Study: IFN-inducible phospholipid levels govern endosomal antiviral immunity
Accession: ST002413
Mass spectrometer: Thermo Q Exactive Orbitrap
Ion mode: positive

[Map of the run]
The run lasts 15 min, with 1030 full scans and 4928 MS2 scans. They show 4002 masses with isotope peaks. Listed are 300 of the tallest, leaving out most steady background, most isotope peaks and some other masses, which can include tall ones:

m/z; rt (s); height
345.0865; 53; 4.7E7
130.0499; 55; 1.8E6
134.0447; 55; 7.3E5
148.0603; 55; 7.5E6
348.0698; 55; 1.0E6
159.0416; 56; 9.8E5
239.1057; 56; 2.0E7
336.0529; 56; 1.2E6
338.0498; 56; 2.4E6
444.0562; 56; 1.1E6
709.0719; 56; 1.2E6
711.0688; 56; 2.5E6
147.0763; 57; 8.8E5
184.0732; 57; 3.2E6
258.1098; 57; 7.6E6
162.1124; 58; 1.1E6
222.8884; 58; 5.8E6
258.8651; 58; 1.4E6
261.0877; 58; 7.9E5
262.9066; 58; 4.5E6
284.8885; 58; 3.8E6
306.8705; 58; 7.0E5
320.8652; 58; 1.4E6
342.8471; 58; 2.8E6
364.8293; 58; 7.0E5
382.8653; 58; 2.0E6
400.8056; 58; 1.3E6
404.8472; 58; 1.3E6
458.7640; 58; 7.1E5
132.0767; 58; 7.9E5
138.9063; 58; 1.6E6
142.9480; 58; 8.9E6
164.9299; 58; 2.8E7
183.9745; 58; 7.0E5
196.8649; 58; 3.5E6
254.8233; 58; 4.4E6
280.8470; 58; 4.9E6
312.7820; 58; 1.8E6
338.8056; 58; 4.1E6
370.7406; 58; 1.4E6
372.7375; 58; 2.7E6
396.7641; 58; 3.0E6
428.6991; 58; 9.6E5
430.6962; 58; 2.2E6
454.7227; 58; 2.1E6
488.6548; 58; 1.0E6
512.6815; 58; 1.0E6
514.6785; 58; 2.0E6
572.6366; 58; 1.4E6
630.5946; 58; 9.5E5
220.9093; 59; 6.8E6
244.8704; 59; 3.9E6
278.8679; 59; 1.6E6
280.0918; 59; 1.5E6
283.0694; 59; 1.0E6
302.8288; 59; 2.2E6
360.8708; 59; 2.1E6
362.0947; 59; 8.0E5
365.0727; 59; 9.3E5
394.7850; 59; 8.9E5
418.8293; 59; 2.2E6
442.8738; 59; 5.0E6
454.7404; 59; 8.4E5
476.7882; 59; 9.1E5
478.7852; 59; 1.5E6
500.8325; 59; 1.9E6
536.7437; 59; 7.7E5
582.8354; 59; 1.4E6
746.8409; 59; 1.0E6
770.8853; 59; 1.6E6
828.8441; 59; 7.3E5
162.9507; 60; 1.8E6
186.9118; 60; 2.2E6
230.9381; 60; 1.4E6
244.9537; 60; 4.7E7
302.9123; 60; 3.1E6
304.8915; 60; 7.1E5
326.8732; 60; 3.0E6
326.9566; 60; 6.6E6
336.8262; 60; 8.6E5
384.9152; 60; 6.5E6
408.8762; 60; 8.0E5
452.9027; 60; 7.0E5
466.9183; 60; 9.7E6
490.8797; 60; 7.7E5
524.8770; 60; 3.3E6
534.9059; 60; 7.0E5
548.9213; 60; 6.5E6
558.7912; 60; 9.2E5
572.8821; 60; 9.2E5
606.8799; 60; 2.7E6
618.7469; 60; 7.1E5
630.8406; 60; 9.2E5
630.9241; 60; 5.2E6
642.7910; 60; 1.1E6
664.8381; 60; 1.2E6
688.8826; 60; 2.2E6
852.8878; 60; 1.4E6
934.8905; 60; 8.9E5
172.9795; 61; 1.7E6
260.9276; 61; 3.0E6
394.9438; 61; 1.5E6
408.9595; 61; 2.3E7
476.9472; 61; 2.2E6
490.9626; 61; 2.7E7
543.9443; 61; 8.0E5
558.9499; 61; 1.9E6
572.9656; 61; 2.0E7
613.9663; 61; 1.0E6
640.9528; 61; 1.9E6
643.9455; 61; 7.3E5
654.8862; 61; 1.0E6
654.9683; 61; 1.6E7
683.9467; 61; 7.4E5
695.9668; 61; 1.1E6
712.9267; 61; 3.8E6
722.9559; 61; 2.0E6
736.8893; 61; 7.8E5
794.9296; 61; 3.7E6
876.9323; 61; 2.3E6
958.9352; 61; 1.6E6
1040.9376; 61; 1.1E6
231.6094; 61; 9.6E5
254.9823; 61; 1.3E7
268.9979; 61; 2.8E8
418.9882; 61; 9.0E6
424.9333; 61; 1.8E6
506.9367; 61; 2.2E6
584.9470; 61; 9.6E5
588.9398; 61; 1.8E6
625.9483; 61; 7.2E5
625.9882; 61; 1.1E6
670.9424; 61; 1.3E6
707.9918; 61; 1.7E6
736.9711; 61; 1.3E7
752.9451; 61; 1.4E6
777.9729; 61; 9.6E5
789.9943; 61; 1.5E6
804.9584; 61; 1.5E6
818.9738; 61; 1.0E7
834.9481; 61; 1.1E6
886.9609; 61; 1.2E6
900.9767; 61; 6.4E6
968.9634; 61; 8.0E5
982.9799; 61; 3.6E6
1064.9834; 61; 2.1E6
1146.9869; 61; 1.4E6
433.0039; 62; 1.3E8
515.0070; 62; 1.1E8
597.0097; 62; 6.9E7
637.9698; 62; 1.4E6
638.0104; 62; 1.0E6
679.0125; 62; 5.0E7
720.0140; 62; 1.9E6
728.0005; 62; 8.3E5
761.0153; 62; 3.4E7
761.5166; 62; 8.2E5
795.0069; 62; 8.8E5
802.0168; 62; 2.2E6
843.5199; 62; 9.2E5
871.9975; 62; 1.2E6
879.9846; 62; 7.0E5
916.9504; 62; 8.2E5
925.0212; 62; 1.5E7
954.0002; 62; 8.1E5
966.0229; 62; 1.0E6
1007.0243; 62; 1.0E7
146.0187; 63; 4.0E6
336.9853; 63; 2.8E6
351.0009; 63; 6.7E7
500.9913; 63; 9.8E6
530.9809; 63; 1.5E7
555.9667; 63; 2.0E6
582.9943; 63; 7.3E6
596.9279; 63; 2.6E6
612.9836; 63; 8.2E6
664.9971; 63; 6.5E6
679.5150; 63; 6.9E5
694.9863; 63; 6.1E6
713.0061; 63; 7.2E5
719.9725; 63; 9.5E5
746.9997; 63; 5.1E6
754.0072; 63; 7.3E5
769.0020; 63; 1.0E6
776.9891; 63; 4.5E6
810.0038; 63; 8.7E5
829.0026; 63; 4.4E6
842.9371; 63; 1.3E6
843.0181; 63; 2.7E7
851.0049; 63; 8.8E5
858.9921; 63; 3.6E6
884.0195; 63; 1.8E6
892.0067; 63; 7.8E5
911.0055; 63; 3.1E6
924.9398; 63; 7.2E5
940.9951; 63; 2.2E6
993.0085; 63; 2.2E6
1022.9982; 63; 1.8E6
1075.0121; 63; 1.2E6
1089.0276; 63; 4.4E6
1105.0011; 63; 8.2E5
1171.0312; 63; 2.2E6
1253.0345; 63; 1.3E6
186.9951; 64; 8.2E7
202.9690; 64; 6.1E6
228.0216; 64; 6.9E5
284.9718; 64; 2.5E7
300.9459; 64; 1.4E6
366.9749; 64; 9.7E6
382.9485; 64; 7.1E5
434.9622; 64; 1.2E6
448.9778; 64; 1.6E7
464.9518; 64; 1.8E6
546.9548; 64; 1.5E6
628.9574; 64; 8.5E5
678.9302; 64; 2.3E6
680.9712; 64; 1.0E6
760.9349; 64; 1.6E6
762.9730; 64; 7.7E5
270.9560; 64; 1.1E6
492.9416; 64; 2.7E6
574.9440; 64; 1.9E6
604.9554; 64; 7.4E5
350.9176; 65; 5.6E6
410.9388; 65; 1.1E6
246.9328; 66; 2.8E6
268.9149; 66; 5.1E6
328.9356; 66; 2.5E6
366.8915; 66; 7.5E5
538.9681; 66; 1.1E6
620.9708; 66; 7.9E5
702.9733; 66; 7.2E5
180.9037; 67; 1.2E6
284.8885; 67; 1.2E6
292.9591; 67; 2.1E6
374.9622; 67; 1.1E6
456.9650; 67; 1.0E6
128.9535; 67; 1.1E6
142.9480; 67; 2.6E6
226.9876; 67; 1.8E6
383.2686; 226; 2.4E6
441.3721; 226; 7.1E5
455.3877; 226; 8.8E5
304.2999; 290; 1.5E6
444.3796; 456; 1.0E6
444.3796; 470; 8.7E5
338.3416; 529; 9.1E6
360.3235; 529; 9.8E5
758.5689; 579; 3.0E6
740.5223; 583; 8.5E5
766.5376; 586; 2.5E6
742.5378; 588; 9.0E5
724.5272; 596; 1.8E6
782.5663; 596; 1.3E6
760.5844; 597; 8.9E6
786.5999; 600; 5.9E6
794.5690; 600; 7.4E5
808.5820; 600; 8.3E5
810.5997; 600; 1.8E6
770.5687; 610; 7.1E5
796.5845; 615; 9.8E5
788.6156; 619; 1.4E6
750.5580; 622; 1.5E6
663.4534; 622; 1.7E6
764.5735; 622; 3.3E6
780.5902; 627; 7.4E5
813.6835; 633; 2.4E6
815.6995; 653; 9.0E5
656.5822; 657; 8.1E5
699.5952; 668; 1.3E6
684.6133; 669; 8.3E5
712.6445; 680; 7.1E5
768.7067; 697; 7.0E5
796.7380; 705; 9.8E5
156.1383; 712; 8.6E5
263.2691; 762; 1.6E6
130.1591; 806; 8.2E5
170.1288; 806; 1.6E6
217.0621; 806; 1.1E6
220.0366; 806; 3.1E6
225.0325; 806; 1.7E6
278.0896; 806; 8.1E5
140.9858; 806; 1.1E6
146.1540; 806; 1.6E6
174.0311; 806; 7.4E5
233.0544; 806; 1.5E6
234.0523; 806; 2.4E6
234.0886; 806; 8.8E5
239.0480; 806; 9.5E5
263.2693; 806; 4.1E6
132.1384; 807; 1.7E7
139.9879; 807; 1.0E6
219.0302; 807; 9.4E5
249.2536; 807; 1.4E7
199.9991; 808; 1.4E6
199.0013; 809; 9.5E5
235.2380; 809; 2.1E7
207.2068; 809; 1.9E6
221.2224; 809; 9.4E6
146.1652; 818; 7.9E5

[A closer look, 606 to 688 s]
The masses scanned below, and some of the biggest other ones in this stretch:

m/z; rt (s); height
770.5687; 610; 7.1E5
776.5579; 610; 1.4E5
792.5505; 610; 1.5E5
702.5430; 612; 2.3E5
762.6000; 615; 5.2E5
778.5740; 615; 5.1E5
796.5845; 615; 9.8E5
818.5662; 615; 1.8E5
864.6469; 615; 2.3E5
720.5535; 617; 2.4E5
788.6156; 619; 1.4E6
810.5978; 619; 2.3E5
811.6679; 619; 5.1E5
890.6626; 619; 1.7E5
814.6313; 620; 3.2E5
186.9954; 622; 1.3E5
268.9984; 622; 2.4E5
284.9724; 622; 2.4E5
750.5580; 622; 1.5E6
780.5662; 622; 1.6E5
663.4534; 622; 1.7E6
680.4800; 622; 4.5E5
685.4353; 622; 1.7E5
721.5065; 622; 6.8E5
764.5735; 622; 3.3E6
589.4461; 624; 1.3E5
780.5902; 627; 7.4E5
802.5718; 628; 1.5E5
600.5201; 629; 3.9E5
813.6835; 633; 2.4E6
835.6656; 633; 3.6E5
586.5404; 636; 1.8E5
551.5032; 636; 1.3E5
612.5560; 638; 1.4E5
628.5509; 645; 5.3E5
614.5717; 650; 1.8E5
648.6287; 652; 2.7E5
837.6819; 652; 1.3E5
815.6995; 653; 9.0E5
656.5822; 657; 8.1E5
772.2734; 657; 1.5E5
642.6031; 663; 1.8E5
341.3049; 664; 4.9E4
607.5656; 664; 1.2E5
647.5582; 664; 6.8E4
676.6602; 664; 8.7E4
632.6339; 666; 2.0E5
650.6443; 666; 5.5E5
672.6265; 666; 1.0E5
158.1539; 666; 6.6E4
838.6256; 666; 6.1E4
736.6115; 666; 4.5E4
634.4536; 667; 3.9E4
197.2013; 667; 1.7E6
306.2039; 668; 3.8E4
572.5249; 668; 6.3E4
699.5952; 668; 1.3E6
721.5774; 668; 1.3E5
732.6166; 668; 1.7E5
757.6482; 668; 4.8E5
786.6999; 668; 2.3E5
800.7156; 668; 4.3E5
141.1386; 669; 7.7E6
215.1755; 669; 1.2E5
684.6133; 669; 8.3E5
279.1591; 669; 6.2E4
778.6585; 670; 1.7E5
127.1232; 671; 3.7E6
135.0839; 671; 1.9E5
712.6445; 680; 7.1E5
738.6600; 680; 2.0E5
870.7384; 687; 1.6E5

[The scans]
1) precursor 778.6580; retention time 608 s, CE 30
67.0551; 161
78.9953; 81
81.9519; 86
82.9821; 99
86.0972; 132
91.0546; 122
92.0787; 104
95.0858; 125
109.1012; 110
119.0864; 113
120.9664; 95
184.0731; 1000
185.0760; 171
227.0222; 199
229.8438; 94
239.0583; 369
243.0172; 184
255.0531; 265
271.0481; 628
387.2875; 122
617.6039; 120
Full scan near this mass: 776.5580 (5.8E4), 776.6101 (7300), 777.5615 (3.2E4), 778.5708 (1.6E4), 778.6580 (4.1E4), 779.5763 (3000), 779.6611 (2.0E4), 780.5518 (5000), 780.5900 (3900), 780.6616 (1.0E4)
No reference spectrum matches. Formula: undetermined. Low-mass fragments fit 119.0864 C9H11+, 109.1012 C8H13+, 95.0858 C7H11+, 91.0546 C7H7+, 86.0972 C5H12N+, 67.0551 C5H7+.

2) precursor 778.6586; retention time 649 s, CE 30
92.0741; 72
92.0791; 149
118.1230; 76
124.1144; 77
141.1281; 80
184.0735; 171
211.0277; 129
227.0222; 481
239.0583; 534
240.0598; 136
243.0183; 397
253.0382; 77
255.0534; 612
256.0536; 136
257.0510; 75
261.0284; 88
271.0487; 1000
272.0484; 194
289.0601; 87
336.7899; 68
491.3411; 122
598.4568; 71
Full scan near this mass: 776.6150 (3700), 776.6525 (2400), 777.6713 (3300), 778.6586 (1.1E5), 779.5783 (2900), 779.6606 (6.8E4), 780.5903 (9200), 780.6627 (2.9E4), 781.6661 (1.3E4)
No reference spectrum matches. Formula: undetermined. Low-mass fragments fit 141.1281 C9H17O+, 118.1230 C6H16NO+.

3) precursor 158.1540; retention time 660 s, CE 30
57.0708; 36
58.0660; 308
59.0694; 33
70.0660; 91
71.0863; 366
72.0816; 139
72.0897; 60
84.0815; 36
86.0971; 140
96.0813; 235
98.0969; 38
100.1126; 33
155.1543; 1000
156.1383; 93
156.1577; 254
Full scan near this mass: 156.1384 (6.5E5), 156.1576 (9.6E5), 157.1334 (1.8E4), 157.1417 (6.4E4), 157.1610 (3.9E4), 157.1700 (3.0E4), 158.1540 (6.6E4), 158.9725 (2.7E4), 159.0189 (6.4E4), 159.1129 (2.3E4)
C9H20NO+; most likely C9H19NO as [M+H]+. No structure assigned. Much of the strong signal is not assigned to this ion.

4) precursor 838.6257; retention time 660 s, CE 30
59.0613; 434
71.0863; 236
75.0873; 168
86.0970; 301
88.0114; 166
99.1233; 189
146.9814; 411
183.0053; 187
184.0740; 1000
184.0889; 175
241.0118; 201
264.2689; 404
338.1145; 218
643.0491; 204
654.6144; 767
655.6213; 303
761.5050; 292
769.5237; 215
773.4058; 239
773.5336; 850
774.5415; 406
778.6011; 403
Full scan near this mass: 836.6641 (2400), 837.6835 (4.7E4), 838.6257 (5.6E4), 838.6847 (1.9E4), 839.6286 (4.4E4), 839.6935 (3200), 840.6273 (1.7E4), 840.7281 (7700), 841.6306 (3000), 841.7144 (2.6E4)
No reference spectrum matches. Formula: undetermined. Low-mass fragments fit 86.0970 C5H12N+, 71.0863 C5H11+.

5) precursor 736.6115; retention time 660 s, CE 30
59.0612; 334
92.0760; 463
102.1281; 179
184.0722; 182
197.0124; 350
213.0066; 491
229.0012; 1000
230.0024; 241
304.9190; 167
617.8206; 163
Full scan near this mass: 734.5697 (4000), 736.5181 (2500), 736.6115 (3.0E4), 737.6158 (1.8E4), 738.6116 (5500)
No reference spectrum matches. Formula: undetermined. Low-mass fragments fit 102.1281 C6H16N+, 59.0612 C2H7N2+.

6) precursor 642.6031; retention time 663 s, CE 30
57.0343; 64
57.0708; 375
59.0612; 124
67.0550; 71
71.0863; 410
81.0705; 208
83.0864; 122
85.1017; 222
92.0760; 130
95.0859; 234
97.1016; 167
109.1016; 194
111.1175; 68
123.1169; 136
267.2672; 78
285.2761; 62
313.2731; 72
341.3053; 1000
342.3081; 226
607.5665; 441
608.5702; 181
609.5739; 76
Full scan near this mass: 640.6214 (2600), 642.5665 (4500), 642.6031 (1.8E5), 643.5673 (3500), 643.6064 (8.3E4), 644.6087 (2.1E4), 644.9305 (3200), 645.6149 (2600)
DG 18:0_18:0, C39H76O5, [M+NH4]+; diacylglycerol by its class-specific fragments.
Annotated peaks:
607.5665 C39H75O4+ (loss of H2O + NH3)
341.3053 C21H41O3+
123.1169 C9H15+
111.1175 C8H15+
109.1016 C8H13+
97.1016 C7H13+
95.0859 C7H11+
85.1017 C6H13+
83.0864 C6H11+
81.0705 C6H9+
71.0863 C5H11+
67.0550 C5H7+
57.0708 C4H9+
57.0343 C3H5O+

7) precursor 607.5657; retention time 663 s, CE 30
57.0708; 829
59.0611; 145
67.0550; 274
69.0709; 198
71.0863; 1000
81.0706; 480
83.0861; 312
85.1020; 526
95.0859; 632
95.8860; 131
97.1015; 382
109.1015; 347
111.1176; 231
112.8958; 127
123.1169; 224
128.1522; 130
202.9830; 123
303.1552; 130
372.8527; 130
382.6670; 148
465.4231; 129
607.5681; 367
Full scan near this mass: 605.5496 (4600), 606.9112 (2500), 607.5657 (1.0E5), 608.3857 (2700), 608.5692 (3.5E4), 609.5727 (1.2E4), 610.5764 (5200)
Elutes with scan 6, and the two masses fit one molecule, C39H76O5, as [M+NH4]+ there and [M+H-H2O]+ here. The ion is then C39H75O4+.
Annotated peaks:
607.5681 C39H75O4+ precursor
123.1169 C9H15+
111.1176 C8H15+
109.1015 C8H13+
97.1015 C7H13+
95.0859 C7H11+
85.1020 C6H13+
83.0861 C6H11+
81.0706 C6H9+
71.0863 C5H11+
69.0709 C5H9+
67.0550 C5H7+
57.0708 C4H9+

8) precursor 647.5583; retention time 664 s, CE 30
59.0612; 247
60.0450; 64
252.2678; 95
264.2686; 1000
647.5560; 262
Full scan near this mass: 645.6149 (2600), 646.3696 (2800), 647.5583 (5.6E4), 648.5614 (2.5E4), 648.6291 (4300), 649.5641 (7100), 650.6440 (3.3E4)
Comes out with scan 6, and the two masses fit one molecule, C39H76O5, as [M+NH4]+ there and [M+Na]+ here. So this ion is probably C39H76NaO5+.

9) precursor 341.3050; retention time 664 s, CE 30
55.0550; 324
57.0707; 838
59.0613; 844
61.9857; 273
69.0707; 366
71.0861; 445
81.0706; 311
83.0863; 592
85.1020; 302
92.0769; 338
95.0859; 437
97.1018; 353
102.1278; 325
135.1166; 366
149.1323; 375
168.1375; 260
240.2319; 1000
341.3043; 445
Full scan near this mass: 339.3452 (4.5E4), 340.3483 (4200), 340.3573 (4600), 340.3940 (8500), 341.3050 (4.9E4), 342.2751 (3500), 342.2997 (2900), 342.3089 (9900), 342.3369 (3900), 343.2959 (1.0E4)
Comes out with scan 6, whose fragments include this mass, so it may be a piece formed before the scan. Without that clue: The ion is C21H41O3+. May be an in-source fragment. Confidence 0.99.
Annotated peaks:
341.3043 C21H41O3+ precursor
149.1323 C11H17+
135.1166 C10H15+
97.1018 C7H13+
95.0859 C7H11+
85.1020 C6H13+
83.0863 C6H11+
81.0706 C6H9+
71.0861 C5H11+
69.0707 C5H9+
57.0707 C4H9+
55.0550 C4H7+

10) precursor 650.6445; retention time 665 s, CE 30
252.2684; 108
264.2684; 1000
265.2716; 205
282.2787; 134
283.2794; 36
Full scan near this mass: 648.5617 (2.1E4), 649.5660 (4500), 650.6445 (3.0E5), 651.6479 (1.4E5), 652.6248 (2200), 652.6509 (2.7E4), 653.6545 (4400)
Fragments are those of a ceramide. Mass fits Cer 18:1;O2/24:0, C42H83NO3, as [M+H]+.

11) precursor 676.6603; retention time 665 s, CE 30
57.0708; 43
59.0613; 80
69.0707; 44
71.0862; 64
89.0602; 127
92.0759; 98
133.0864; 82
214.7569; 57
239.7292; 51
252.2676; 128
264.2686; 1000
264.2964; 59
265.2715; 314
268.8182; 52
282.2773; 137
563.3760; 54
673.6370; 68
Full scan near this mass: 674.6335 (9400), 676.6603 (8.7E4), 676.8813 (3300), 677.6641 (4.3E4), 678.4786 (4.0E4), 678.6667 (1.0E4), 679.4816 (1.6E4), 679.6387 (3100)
The ion is C44H86NO3+.

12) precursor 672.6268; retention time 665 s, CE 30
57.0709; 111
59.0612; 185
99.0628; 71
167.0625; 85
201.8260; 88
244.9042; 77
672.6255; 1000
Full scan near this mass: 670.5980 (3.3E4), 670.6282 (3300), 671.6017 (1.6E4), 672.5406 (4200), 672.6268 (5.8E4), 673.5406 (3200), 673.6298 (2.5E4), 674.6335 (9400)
Appears at about the same time as scan 10, and together they fit one molecule, C42H83NO3, as [M+H]+ there and [M+Na]+ here. So this ion is probably C42H83NNaO3+.

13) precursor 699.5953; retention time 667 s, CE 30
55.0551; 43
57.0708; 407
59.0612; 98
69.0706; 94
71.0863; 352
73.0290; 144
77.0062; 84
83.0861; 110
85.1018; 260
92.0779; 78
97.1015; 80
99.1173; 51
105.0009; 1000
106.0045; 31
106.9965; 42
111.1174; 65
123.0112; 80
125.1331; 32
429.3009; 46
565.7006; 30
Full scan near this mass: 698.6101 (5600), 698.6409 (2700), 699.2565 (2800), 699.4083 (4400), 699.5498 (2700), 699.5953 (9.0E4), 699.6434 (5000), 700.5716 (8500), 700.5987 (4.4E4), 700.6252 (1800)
C42H83O5S+; most likely C42H82O5S as [M+H]+. No structure assigned. Confidence 0.87.
Annotated peaks:
123.0112 C3H7O3S+
111.1174 C8H15+
105.0009 C3H5O2S+
99.1173 C7H15+
97.1015 C7H13+
85.1018 C6H13+
83.0861 C6H11+
77.0062 C2H5OS+
73.0290 C3H5O2+
71.0863 C5H11+
69.0706 C5H9+
57.0708 C4H9+
55.0551 C4H7+

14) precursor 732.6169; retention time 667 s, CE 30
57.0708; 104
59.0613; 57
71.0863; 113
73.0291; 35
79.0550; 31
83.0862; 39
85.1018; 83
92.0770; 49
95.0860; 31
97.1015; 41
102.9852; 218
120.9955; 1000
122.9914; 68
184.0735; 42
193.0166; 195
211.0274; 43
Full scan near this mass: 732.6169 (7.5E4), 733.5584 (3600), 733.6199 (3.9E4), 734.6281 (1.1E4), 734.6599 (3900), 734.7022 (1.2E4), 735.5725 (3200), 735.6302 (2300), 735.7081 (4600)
Ion formula probably C42H86NO6S+. Confidence 0.68.
Candidates for C42H82O6S [M+NH4]+, with the chance of each:
octadecyl 3-(3-octadecoxy-3-oxopropyl)sulfonylpropanoate, CCCCCCCCCCCCCCCCCCOC(=O)CCS(=O)(=O)CCC(=O)OCCCCCCCCCCCCCCCCCC 0.24
none of these 0.76
Annotated peaks:
120.9955 C3H5O3S+
102.9852 C3H3O2S+
97.1015 C7H13+
85.1018 C6H13+
71.0863 C5H11+
57.0708 C4H9+

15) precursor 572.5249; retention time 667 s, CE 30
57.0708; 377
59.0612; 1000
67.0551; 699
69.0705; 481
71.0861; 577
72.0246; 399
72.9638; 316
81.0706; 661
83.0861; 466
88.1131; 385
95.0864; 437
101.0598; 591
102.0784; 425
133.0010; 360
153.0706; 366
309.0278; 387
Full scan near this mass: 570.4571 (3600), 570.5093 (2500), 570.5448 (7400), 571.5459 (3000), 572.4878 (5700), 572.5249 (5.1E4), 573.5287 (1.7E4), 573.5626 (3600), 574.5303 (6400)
Ion formula probably C34H70NO5+. This scan alone may not settle the call. Confidence 0.74.
Annotated peaks:
101.0598 C5H9O2+
95.0864 C7H11+
83.0861 C6H11+
81.0706 C6H9+
71.0861 C5H11+
69.0705 C5H9+
67.0551 C5H7+
57.0708 C4H9+

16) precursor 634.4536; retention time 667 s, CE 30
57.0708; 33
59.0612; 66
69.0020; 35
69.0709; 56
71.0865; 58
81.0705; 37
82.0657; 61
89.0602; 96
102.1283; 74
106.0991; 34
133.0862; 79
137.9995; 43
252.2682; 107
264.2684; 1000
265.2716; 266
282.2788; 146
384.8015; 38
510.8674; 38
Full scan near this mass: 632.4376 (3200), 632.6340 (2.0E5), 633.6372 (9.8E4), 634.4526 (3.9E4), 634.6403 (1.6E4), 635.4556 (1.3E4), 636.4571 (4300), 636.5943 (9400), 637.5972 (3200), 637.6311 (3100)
Ion formula probably C33H64NO10+. This scan alone may not settle the call.

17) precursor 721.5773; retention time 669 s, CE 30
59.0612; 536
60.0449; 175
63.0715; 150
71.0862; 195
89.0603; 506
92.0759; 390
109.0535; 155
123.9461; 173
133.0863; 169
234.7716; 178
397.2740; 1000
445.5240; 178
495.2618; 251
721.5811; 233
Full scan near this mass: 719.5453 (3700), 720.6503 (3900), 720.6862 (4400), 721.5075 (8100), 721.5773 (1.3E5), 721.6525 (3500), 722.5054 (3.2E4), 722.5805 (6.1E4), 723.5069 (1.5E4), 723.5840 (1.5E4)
Appears at about the same time as scan 13, and together they fit one molecule, C42H82O5S, as [M+H]+ there and [M+Na]+ here. So this ion is probably C42H82NaO5S+.

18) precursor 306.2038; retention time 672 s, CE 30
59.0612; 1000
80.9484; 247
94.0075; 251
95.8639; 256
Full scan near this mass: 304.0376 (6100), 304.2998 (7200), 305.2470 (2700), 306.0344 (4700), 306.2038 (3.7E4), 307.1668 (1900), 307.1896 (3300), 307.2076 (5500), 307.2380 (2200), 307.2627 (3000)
The ion is C16H29NNaO3+. This ion alone may not settle the call. Much of the strong signal is not assigned to this ion.

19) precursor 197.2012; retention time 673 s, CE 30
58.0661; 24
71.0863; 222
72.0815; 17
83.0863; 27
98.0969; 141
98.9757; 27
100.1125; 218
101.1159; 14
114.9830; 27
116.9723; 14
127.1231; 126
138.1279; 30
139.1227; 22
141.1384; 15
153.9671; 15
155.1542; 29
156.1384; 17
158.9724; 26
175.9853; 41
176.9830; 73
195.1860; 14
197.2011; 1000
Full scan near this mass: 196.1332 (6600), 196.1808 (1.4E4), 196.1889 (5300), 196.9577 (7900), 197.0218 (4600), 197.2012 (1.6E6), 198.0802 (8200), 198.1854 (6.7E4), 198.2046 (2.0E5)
C12H25N2+; most likely C12H24N2 as [M+H]+. No structure assigned. Confidence 0.80.
Annotated peaks:
197.2011 C12H25N2+ precursor
155.1542 C9H19N2+ (loss of C3H6)
141.1384 C8H17N2+ (loss of C4H8)
139.1227 C8H15N2+ (loss of C4H10)
138.1279 C9H16N+ (loss of C3H9N)
127.1231 C7H15N2+ (loss of C5H10)
100.1125 C6H14N+ (loss of C6H11N)
98.0969 C6H12N+ (loss of C6H13N)
83.0863 C6H11+
72.0815 C4H10N+
71.0863 C5H11+
58.0661 C3H8N+

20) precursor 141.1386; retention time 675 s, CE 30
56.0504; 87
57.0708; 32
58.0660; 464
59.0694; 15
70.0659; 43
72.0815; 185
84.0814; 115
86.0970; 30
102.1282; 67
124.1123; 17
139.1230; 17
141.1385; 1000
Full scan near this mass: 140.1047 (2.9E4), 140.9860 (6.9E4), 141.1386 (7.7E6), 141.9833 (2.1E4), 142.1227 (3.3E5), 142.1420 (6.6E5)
C8H17N2+; most likely C8H16N2 as [M+H]+. No structure assigned. Confidence 0.72.
Annotated peaks:
141.1385 C8H17N2+ precursor
102.1282 C6H16N+ (loss of C2HN)
86.0970 C5H12N+ (loss of C3H5N)
84.0814 C5H10N+ (loss of C3H7N)
72.0815 C4H10N+ (loss of C4H7N)
70.0659 C4H8N+ (loss of C4H9N)
58.0660 C3H8N+ (loss of C5H9N)
57.0708 C4H9+ (loss of C4H8N2)
56.0504 C3H6N+ (loss of C5H11N)

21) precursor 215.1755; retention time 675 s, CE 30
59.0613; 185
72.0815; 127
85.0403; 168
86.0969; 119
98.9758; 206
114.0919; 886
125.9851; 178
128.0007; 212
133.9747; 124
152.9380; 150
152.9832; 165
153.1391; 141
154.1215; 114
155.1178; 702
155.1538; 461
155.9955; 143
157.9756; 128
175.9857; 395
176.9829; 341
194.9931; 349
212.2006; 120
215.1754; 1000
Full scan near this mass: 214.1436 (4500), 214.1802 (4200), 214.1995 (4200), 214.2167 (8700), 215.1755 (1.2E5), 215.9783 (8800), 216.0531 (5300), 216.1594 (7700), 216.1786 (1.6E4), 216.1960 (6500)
Ion formula probably C11H23N2O2+. The call may need more than this one scan.

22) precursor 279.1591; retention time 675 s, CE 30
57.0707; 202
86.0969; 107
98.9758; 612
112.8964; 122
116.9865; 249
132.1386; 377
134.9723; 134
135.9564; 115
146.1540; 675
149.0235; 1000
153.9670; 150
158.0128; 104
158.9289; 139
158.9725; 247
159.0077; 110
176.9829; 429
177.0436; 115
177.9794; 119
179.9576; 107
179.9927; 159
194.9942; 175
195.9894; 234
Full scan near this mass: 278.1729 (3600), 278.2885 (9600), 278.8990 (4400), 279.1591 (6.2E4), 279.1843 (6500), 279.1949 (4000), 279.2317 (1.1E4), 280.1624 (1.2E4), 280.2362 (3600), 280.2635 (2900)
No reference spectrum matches. Formula: undetermined. Low-mass fragments fit 146.1540 C8H20NO+, 132.1386 C7H18NO+, 86.0969 C5H12N+, 57.0707 C4H9+.

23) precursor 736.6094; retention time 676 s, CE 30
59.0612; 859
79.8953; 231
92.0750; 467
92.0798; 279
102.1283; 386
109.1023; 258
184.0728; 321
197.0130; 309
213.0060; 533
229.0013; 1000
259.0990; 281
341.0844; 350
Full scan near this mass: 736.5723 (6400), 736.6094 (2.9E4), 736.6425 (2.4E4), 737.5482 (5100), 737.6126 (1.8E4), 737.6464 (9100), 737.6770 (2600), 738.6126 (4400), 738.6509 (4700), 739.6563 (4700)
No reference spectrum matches. Formula: undetermined. Low-mass fragments fit 109.1023 C8H13+, 102.1283 C6H16N+, 59.0612 C2H7N2+. The spectrum may be mixed.

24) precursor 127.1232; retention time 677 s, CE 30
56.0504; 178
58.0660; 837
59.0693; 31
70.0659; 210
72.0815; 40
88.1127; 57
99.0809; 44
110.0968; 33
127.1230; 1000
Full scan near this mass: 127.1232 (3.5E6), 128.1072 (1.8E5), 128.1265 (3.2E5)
C7H15N2+; most likely C7H14N2 as [M+H]+. No structure assigned. Confidence 0.71.
Annotated peaks:
127.1230 C7H15N2+ precursor
88.1127 C5H14N+ (loss of C2HN)
72.0815 C4H10N+ (loss of C3H5N)
70.0659 C4H8N+ (loss of C3H7N)
58.0660 C3H8N+ (loss of C4H7N)
56.0504 C3H6N+ (loss of C4H9N)

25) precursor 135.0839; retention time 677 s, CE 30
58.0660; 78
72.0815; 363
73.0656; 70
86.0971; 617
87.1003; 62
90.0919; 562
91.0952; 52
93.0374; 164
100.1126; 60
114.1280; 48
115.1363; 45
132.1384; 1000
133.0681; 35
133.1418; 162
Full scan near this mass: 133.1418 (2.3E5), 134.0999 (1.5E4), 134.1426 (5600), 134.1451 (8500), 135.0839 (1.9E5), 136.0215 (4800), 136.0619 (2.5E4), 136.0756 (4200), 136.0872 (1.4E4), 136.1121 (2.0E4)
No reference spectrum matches. Formula: undetermined. Precursor loses C3H6 to 93.0374. Low-mass fragments fit 73.0656 C4H9O+, 72.0815 C4H10N+.

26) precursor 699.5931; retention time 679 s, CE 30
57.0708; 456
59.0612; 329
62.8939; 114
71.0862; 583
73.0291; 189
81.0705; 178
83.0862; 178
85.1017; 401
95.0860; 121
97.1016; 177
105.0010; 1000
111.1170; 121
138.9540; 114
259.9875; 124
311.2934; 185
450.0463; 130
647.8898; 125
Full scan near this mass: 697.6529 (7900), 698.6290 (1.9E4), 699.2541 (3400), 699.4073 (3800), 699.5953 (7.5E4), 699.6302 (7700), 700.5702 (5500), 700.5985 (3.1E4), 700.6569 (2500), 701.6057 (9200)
Ion formula probably C42H83O5S+. This scan alone may not settle the call. Confidence 0.70.
Candidates for C42H82O5S [M+H]+, with the chance of each:
octadecyl 3-(3-octadecoxy-3-oxopropyl)sulfinylpropanoate, CCCCCCCCCCCCCCCCCCOC(=O)CCS(=O)CCC(=O)OCCCCCCCCCCCCCCCCCC 0.17
none of these 0.83
Annotated peaks:
111.1170 C8H15+
105.0010 C3H5O2S+
97.1016 C7H13+
95.0860 C7H11+
85.1017 C6H13+
83.0862 C6H11+
81.0705 C6H9+
73.0291 C3H5O2+
71.0862 C5H11+
57.0708 C4H9+

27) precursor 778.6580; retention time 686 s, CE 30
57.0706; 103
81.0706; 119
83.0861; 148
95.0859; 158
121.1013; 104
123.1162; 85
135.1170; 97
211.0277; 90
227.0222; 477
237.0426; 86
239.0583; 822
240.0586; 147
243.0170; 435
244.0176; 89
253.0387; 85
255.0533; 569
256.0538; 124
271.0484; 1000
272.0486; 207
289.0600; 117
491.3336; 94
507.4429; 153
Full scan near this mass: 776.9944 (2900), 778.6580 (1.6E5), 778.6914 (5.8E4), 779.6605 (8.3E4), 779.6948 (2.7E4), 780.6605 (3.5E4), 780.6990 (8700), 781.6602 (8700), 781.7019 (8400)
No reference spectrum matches. Formula: undetermined. Low-mass fragments fit 135.1170 C10H15+, 121.1013 C9H13+, 95.0859 C7H11+, 83.0861 C6H11+, 81.0706 C6H9+, 57.0706 C4H9+.

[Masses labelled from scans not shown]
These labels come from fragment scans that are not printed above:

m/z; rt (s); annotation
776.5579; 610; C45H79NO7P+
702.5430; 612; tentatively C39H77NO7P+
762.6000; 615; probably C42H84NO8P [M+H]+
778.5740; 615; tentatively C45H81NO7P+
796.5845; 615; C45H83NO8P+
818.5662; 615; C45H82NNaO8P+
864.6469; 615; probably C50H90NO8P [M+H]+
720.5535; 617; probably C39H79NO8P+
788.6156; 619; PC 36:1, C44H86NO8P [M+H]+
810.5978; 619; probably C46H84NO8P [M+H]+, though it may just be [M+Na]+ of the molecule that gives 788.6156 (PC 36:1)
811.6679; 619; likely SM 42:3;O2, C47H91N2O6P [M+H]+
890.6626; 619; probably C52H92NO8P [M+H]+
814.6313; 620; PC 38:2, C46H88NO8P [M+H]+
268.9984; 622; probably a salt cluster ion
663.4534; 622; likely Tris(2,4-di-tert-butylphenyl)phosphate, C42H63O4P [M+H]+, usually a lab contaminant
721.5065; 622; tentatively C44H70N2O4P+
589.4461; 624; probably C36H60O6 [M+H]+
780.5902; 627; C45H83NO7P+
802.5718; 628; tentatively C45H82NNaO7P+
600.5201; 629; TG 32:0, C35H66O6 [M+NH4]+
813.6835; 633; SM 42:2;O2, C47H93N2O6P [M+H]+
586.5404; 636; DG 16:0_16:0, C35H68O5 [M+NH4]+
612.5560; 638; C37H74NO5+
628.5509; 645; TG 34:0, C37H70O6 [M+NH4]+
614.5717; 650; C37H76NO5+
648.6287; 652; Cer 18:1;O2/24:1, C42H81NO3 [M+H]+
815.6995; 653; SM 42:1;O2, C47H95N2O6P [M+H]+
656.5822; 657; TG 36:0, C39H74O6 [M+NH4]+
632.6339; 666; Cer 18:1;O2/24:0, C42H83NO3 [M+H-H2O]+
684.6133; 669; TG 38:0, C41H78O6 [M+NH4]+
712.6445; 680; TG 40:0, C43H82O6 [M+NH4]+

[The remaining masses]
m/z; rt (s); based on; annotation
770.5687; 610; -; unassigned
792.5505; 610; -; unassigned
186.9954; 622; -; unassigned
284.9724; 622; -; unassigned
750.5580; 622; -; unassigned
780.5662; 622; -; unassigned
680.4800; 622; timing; probably [M+NH4]+ of the molecule that gives 663.4534 (likely Tris(2,4-di-tert-butylphenyl)phosphate), usually a lab contaminant
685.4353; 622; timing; probably [M+Na]+ of the molecule that gives 663.4534 (likely Tris(2,4-di-tert-butylphenyl)phosphate), usually a lab contaminant
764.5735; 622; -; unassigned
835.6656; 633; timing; probably [M+Na]+ of the molecule that gives 813.6835 (SM 42:2;O2)
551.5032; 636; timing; probably [M+H-H2O]+ of the molecule that gives 586.5404 (DG 16:0_16:0)
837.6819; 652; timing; probably [M+Na]+ of the molecule that gives 815.6995 (SM 42:1;O2)
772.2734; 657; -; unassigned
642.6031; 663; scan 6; DG 18:0_18:0, C39H76O5 [M+NH4]+
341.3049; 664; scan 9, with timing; C21H41O3+, probably an in-source fragment of the molecule that gives 642.6031 (DG 18:0_18:0)
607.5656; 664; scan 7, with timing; probably [M+H-H2O]+ of the molecule that gives 642.6031 (DG 18:0_18:0)
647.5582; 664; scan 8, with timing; probably [M+Na]+ of the molecule that gives 642.6031 (DG 18:0_18:0)
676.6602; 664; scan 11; probably C44H86NO3+
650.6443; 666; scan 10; Cer 18:1;O2/24:0, C42H83NO3 [M+H]+
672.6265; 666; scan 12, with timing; probably [M+Na]+ of the molecule that gives 650.6443 (Cer 18:1;O2/24:0)
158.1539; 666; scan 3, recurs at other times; probably C9H19NO [M+H]+ (the spectrum may be mixed) (perhaps background, or a peak's tail)
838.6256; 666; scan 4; unassigned
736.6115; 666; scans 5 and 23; unassigned
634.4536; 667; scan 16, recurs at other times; tentatively C33H64NO10+ (perhaps background, or a peak's tail)
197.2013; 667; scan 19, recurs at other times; probably C12H24N2 [M+H]+ (perhaps background, or a peak's tail)
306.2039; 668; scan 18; probably C16H29NNaO3+ (the spectrum may be mixed)
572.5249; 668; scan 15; tentatively C34H70NO5+
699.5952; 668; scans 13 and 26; probably C42H82O5S [M+H]+
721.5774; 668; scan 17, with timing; probably [M+Na]+ of the molecule that gives 699.5952 (C42H82O5S)
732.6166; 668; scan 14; tentatively C42H86NO6S+
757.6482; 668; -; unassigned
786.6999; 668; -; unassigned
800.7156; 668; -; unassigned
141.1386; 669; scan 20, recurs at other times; probably C8H16N2 [M+H]+ (perhaps background, or a peak's tail)
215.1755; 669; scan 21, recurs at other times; tentatively C11H23N2O2+ (perhaps background, or a peak's tail)
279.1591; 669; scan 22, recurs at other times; unassigned (perhaps background, or a peak's tail)
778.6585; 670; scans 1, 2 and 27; unassigned
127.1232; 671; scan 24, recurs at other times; probably C7H14N2 [M+H]+ (perhaps background, or a peak's tail)
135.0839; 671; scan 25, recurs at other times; unassigned (perhaps background, or a peak's tail)
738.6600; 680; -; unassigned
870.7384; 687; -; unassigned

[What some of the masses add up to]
- At 622 s, 3 masses probably come from one molecule, likely Tris(2,4-di-tert-butylphenyl)phosphate (C42H63O4P), usually a lab contaminant: 663.4534 [M+H]+, 685.4353 [M+Na]+ and 680.4800 [M+NH4]+.
- At 633 s, 2 masses probably come from one molecule, SM 42:2;O2 (C47H93N2O6P): 813.6835 [M+H]+ and 835.6656 [M+Na]+.
- At 636 s, 2 masses probably come from one molecule, DG 16:0_16:0 (C35H68O5): 586.5404 [M+NH4]+ and 551.5032 [M+H-H2O]+.
- At 653 s, 2 masses probably come from one molecule, SM 42:1;O2 (C47H95N2O6P): 815.6995 [M+H]+ and 837.6819 [M+Na]+.
- At 663 s, 4 masses probably come from one molecule, DG 18:0_18:0 (C39H76O5): 642.6031 [M+NH4]+, 647.5582 [M+Na]+, 607.5656 [M+H-H2O]+ and 341.3049 fragment.
- At 666 s, 2 masses probably come from one molecule, Cer 18:1;O2/24:0 (C42H83NO3): 650.6443 [M+H]+ and 672.6265 [M+Na]+.
- At 668 s, 2 masses probably come from one molecule, C42H82O5S: 699.5952 [M+H]+ and 721.5774 [M+Na]+.